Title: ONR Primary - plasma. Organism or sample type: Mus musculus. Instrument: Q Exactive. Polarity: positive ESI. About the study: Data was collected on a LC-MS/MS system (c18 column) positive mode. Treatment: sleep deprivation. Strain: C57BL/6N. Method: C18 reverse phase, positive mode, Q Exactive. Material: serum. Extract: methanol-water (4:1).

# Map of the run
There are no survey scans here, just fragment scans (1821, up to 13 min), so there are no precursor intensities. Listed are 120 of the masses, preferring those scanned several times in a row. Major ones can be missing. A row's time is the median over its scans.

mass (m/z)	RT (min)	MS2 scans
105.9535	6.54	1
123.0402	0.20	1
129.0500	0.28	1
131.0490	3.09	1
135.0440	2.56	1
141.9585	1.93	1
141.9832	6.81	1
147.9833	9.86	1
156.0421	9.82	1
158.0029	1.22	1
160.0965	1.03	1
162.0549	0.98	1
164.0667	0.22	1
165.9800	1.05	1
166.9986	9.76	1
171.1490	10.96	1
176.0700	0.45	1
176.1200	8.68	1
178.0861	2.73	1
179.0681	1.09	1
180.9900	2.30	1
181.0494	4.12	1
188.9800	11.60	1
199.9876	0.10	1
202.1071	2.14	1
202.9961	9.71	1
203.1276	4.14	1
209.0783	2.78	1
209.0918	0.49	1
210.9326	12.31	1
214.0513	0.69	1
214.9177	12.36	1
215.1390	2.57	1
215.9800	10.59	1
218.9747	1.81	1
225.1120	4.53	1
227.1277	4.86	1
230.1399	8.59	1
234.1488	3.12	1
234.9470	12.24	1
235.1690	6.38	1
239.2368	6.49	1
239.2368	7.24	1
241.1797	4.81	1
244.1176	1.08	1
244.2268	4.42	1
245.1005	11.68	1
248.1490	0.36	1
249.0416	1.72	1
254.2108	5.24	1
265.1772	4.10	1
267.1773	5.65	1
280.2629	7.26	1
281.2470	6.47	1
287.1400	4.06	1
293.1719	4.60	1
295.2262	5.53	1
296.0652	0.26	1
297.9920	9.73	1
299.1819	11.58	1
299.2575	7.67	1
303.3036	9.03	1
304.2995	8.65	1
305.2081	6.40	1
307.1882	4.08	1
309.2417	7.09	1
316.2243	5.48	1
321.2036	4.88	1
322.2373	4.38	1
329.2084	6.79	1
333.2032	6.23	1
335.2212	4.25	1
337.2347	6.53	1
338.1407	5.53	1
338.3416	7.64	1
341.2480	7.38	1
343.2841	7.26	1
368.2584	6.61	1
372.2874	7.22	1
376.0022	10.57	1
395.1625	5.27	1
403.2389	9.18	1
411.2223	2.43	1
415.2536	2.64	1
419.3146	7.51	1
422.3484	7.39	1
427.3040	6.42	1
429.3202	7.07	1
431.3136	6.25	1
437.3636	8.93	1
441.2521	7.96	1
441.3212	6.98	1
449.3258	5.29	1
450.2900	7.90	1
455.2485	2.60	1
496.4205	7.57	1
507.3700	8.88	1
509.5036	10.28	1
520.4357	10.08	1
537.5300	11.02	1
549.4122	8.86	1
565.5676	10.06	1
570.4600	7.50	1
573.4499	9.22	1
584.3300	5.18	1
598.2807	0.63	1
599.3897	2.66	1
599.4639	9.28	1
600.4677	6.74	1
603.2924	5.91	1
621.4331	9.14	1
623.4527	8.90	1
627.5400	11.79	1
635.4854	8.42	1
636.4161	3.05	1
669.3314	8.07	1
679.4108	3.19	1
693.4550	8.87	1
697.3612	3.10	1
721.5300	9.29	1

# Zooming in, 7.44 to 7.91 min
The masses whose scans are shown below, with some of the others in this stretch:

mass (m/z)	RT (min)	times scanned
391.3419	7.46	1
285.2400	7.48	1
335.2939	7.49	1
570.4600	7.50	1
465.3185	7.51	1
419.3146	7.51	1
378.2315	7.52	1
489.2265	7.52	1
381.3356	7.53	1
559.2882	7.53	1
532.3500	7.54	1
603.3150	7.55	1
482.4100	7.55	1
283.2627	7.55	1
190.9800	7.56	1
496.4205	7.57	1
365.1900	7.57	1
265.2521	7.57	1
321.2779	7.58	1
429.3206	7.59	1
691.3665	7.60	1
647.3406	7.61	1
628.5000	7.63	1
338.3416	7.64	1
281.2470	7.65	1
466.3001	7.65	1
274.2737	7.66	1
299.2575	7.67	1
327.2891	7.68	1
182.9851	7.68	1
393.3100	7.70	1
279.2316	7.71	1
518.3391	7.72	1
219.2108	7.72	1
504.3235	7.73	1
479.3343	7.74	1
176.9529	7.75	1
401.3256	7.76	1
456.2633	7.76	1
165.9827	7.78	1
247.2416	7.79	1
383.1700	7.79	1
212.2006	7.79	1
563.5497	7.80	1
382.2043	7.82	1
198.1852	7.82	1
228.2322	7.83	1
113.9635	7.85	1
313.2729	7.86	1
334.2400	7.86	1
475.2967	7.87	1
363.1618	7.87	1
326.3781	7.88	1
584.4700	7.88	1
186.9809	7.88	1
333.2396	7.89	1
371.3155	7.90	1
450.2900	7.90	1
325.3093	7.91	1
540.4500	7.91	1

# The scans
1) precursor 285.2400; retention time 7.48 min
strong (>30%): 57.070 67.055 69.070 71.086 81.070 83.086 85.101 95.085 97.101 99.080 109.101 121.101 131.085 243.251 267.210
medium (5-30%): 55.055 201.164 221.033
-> Ion formula probably C17H33O3+.
Peaks: 201.164: C15H21+; 131.085: C10H11+; 121.101: C9H13+; 109.101: C8H13+; 99.080: C6H11O+; 97.101: C7H13+; 95.085: C7H11+; 85.101: C6H13+; 83.086: C6H11+; 81.070: C6H9+; 71.086: C5H11+; 69.070: C5H9+; 67.055: C5H7+; 57.070: C4H9+; 55.055: C4H7+

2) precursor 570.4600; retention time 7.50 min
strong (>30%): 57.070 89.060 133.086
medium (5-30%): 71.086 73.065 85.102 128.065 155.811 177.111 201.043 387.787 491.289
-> [M+NH4]+ of C29H60O9; a weak lead is CCCCCCCCCCCCCOCCOCCOCCOCCOCCOCCOCCOCCO or something close to it. Class: Organooxygen compounds.
Peaks: 177.111: C8H17O4+; 133.086: C6H13O3+; 89.060: C4H9O2+; 85.102: C6H13+; 73.065: C4H9O+; 71.086: C5H11+; 57.070: C4H9+

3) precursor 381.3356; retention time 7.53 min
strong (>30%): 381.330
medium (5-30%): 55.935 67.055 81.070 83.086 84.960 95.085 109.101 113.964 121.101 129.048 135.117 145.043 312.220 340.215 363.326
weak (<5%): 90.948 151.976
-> Neutral losses: H2O to 363.326. Fragments with one fitting formula: 135.117 C10H15+, 121.101 C9H13+, 109.101 C8H13+, 95.085 C7H11+, 83.086 C6H11+, 81.070 C6H9+, 67.055 C5H7+.

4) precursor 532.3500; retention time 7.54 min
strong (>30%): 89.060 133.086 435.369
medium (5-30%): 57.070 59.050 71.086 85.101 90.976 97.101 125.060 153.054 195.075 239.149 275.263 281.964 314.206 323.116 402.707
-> [M+NH4]+ of C24H50O9S; a weak lead is CCCCCCCCCCCCCCOCCOCCOCCOCCOCCOS(=O)(=O)O or something close to it. Class: Organic sulfuric acids and derivatives.
Peaks: 435.369: C24H51O6+; 239.149: C10H23O6+; 153.054: C8H9O3+; 133.086: C6H13O3+; 125.060: C7H9O2+; 97.101: C7H13+; 89.060: C4H9O2+; 85.101: C6H13+; 71.086: C5H11+; 59.050: C3H7O+; 57.070: C4H9+

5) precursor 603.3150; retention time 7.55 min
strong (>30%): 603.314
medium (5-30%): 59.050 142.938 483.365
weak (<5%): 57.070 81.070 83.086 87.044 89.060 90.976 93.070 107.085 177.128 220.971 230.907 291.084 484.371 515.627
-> Fragments with one fitting formula: 107.085 C8H11+, 93.070 C7H9+, 89.060 C4H9O2+, 87.044 C4H7O2+, 83.086 C6H11+, 81.070 C6H9+, 59.050 C3H7O+, 57.070 C4H9+.

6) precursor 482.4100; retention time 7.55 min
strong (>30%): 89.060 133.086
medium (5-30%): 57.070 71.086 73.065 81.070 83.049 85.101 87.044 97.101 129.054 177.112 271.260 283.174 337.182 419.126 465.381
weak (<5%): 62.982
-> Fragments with one fitting formula: 133.086 C6H13O3+, 129.054 C6H9O3+, 97.101 C7H13+, 89.060 C4H9O2+, 87.044 C4H7O2+, 85.101 C6H13+, 83.049 C5H7O+, 81.070 C6H9+, 73.065 C4H9O+, 71.086 C5H11+, 57.070 C4H9+.

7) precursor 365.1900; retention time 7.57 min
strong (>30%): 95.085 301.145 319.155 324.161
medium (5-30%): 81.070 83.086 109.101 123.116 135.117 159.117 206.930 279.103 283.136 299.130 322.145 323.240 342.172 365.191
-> Fragments with one fitting formula: 159.117 C12H15+, 135.117 C10H15+, 123.116 C9H15+, 109.101 C8H13+, 95.085 C7H11+, 83.086 C6H11+, 81.070 C6H9+.

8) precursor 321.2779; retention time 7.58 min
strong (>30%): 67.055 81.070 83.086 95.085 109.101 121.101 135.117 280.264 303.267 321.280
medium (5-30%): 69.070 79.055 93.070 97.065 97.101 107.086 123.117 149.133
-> Tentatively the lipid FA 20:2;O methyl ester (C21H38O3, [M+H-H2O]+).
Peaks: 321.280: C21H37O2+ precursor; 149.133: C11H17+; 135.117: C10H15+; 123.117: C9H15+; 121.101: C9H13+; 109.101: C8H13+; 107.086: C8H11+; 97.101: C7H13+; 97.065: C6H9O+; 95.085: C7H11+; 93.070: C7H9+; 83.086: C6H11+; 81.070: C6H9+; 79.055: C6H7+; 69.070: C5H9+; 67.055: C5H7+

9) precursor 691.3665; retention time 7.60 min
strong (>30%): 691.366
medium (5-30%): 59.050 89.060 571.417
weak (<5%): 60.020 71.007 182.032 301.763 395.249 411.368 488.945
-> Fragments with one fitting formula: 89.060 C4H9O2+, 59.050 C3H7O+.

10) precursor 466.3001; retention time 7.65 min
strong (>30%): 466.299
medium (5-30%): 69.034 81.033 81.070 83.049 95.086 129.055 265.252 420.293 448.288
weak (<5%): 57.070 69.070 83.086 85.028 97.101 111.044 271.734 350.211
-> Fragments with one fitting formula: 129.055 C6H9O3+, 111.044 C6H7O2+, 97.101 C7H13+, 95.086 C7H11+, 85.028 C4H5O2+, 83.086 C6H11+, 83.049 C5H7O+, 81.070 C6H9+, 81.033 C5H5O+, 69.070 C5H9+, 69.034 C4H5O+, 57.070 C4H9+.

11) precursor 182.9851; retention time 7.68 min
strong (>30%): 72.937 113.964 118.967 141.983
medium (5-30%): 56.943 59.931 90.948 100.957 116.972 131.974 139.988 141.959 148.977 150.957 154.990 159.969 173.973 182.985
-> Likely inorganic or metal-containing ion.

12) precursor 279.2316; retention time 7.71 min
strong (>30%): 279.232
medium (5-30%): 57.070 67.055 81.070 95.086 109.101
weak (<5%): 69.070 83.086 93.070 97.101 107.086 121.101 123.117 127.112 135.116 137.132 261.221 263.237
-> Ion formula C18H31O2+; adduct and structure open. Class: Fatty Acyls.
Peaks: 279.232: C18H31O2+ precursor; 261.221: C18H29O+; 137.132: C10H17+; 135.116: C10H15+; 127.112: C8H15O+; 123.117: C9H15+; 121.101: C9H13+; 109.101: C8H13+; 107.086: C8H11+; 97.101: C7H13+; 95.086: C7H11+; 93.070: C7H9+; 83.086: C6H11+; 81.070: C6H9+; 69.070: C5H9+; 67.055: C5H7+; 57.070: C4H9+

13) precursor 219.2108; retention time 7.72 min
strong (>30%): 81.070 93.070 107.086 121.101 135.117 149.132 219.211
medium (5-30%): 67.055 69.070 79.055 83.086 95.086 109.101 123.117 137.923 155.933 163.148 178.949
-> Ion formula C16H27+; adduct and structure open.
Peaks: 219.211: C16H27+ precursor; 163.148: C12H19+; 149.132: C11H17+; 135.117: C10H15+; 123.117: C9H15+; 121.101: C9H13+; 109.101: C8H13+; 107.086: C8H11+; 95.086: C7H11+; 93.070: C7H9+; 83.086: C6H11+; 81.070: C6H9+; 79.055: C6H7+; 69.070: C5H9+; 67.055: C5H7+

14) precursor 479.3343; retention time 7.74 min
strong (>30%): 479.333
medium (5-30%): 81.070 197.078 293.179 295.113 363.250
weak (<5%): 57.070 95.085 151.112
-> Ion formula probably C26H48NaO6+.
Chance of each structure for C26H48O6 [M+Na]+: CC(C)CCCCCCOC(=O)OC1CCCCC1OC(=O)OCCCCCCC(C)C: 0.13; CC(C)CCCCCCCOC(=O)OC1CCCCC1OC(=O)OCCCCCC(C)C: 0.07; CC(C)CCCCCCCCOC(=O)OC1CCCCC1OC(=O)OCCCCC(C)C: 0.05; (2-nonoxycarbonyloxycyclohexyl) nonyl carbonate, CCCCCCCCCOC(=O)OC1CCCCC1OC(=O)OCCCCCCCCC: 0.04; not listed: 0.71
Peaks: 479.333: C26H48NaO6+ precursor; 363.250: C20H36NaO4+; 197.078: C8H14NaO4+; 151.112: C10H15O+; 95.085: C7H11+; 81.070: C6H9+; 57.070: C4H9+

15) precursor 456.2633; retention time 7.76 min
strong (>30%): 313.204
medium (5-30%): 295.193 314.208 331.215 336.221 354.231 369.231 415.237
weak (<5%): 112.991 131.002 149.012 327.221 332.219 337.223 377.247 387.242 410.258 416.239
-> Unknown.

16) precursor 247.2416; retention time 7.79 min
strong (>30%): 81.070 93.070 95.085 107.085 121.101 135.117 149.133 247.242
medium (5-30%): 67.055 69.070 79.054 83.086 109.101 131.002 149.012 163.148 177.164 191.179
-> Ion formula C18H31+; adduct and structure open.
Peaks: 247.242: C18H31+ precursor; 191.179: C14H23+; 177.164: C13H21+; 163.148: C12H19+; 149.133: C11H17+; 135.117: C10H15+; 121.101: C9H13+; 109.101: C8H13+; 107.085: C8H11+; 95.085: C7H11+; 93.070: C7H9+; 83.086: C6H11+; 81.070: C6H9+; 79.054: C6H7+; 69.070: C5H9+; 67.055: C5H7+

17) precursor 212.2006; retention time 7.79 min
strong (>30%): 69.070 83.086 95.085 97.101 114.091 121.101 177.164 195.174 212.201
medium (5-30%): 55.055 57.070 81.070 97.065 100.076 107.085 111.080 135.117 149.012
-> Ion formula C13H26NO+; adduct and structure open.
Peaks: 212.201: C13H26NO+ precursor; 195.174: C13H23O+; 177.164: C13H21+; 135.117: C10H15+; 114.091: C6H12NO+; 111.080: C7H11O+; 107.085: C8H11+; 100.076: C5H10NO+; 97.101: C7H13+; 97.065: C6H9O+; 95.085: C7H11+; 83.086: C6H11+; 81.070: C6H9+; 69.070: C5H9+; 57.070: C4H9+; 55.055: C4H7+

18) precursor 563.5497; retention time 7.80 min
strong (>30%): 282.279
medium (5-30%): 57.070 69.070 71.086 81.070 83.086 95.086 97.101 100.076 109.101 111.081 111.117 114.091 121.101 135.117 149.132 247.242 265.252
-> Ion formula C36H71N2O2+; adduct and structure open. Class: Fatty Acyls.
Peaks: 282.279: C18H36NO+; 265.252: C18H33O+; 247.242: C18H31+; 149.132: C11H17+; 135.117: C10H15+; 121.101: C9H13+; 114.091: C6H12NO+; 111.117: C8H15+; 111.081: C7H11O+; 109.101: C8H13+; 100.076: C5H10NO+; 97.101: C7H13+; 95.086: C7H11+; 83.086: C6H11+; 81.070: C6H9+; 71.086: C5H11+; 69.070: C5H9+; 57.070: C4H9+

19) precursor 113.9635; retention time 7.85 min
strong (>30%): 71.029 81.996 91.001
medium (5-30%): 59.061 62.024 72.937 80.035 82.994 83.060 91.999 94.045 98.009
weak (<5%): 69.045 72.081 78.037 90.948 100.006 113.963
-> Unassigned.

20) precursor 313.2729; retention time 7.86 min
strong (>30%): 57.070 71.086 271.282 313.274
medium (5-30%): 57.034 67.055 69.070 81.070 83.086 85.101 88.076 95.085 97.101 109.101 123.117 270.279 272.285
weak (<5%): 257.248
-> Ion formula C19H37O3+; adduct and structure open. Class: Glycerolipids.
Peaks: 313.274: C19H37O3+ precursor; 257.248: C16H33O2+; 123.117: C9H15+; 109.101: C8H13+; 97.101: C7H13+; 95.085: C7H11+; 85.101: C6H13+; 83.086: C6H11+; 81.070: C6H9+; 71.086: C5H11+; 69.070: C5H9+; 67.055: C5H7+; 57.070: C4H9+; 57.034: C3H5O+

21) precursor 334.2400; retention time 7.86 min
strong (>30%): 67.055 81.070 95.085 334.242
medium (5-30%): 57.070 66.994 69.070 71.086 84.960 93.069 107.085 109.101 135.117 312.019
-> Fragments with one fitting formula: 109.101 C8H13+, 107.085 C8H11+, 95.085 C7H11+, 81.070 C6H9+, 71.086 C5H11+, 69.070 C5H9+, 67.055 C5H7+, 57.070 C4H9+. Formula candidates: C17H36NO3S+ 0.17.

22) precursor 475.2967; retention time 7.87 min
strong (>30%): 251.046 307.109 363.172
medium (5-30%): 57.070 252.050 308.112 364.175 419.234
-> Ion C28H44O4P+, likely [M+H]+ of C28H43O4P; structure open. Class: Organic phosphoric acids and derivatives.
Peaks: 419.234: C24H36O4P+; 363.172: C20H28O4P+; 307.109: C16H20O4P+; 251.046: C12H12O4P+; 57.070: C4H9+

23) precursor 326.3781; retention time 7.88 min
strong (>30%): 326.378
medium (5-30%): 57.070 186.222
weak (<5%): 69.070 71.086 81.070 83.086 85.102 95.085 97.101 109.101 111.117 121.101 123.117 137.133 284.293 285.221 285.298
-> Ion formula C22H48N+; adduct and structure open.
Peaks: 326.378: C22H48N+ precursor; 186.222: C12H28N+; 111.117: C8H15+; 97.101: C7H13+; 85.102: C6H13+; 83.086: C6H11+; 71.086: C5H11+; 69.070: C5H9+; 57.070: C4H9+

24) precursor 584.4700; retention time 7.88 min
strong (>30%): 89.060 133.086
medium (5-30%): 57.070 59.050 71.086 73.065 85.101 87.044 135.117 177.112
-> [M+NH4]+ of C30H62O9; a weak lead is CCCCCCCCCCCCCCOCCOCCOCCOCCOCCOCCOCCOCCO or something close to it. Class: Organooxygen compounds.
Peaks: 177.112: C8H17O4+; 135.117: C10H15+; 133.086: C6H13O3+; 89.060: C4H9O2+; 87.044: C4H7O2+; 85.101: C6H13+; 73.065: C4H9O+; 71.086: C5H11+; 59.050: C3H7O+; 57.070: C4H9+

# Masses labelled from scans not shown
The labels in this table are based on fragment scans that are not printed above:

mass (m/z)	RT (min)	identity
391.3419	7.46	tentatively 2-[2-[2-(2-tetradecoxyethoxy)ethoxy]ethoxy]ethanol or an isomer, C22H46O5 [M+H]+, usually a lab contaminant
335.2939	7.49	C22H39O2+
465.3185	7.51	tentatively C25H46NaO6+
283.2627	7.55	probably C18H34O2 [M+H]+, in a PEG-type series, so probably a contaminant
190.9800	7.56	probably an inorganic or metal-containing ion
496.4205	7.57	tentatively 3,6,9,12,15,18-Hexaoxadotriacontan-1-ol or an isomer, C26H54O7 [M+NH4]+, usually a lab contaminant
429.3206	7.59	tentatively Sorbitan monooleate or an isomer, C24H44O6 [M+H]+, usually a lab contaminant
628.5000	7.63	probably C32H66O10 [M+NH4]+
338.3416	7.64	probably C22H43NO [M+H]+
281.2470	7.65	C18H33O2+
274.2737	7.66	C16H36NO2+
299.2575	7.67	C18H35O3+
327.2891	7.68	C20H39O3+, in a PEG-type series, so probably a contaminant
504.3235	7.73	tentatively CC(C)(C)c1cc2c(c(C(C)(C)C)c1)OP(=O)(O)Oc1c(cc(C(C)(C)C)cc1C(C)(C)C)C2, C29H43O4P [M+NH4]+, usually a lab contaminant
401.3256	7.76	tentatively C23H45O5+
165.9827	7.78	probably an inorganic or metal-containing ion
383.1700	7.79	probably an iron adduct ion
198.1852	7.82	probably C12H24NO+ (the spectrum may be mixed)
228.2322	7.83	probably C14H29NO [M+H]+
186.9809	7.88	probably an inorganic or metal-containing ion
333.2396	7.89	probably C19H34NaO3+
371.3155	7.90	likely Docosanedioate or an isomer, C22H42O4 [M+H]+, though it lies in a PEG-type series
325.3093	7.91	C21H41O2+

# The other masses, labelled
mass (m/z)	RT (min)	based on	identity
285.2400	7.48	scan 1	tentatively C17H33O3+
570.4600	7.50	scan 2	tentatively CCCCCCCCCCCCCOCCOCCOCCOCCOCCOCCOCCOCCO or an isomer, C29H60O9 [M+NH4]+, usually a lab contaminant
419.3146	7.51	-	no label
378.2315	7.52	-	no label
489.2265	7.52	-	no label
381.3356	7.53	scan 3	no label
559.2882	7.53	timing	probably [M+2Na-H]+ of the molecule that gives 532.3500 (tentatively CCCCCCCCCCCCCCOCCOCCOCCOCCOCCOS(=O)(=O)O or an isomer), usually a lab contaminant
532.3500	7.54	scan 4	tentatively CCCCCCCCCCCCCCOCCOCCOCCOCCOCCOS(=O)(=O)O or an isomer, C24H50O9S [M+NH4]+, usually a lab contaminant
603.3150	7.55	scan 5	no label
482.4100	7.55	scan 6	no label
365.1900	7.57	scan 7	no label
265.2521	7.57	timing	probably [M+H-H2O]+ of the molecule that gives 283.2627 (C18H34O2), in a PEG-type series, so probably a contaminant
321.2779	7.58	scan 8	tentatively FA 20:2;O methyl ester, C21H38O3 [M+H-H2O]+
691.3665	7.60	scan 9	no label
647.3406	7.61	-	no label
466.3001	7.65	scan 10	no label
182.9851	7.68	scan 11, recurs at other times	probably an inorganic or metal-containing ion (perhaps background, or a peak's tail)
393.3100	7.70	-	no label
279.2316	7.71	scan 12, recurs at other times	C18H31O2+ (perhaps background, or a peak's tail)
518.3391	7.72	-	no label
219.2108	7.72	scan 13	C16H27+
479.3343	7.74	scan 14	tentatively C26H48NaO6+
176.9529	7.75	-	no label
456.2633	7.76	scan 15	no label
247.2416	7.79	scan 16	C18H31+
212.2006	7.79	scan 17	C13H26NO+
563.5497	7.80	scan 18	C36H71N2O2+
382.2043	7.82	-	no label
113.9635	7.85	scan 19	no label
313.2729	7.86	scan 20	C19H37O3+
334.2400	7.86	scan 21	no label
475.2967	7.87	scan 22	probably C28H43O4P [M+H]+
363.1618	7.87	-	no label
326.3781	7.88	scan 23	C22H48N+
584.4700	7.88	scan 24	tentatively CCCCCCCCCCCCCCOCCOCCOCCOCCOCCOCCOCCOCCO or an isomer, C30H62O9 [M+NH4]+, usually a lab contaminant
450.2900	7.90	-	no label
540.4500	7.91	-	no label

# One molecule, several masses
- At 7.54 min, 2 masses probably come from one molecule, tentatively CCCCCCCCCCCCCCOCCOCCOCCOCCOCCOS(=O)(=O)O or an isomer (C24H50O9S), usually a lab contaminant: 532.3500 [M+NH4]+ and 559.2882 [M+2Na-H]+.
- At 7.55 min, 2 masses probably come from one molecule, C18H34O2, in a PEG-type series, so probably a contaminant: 283.2627 [M+H]+ and 265.2521 [M+H-H2O]+.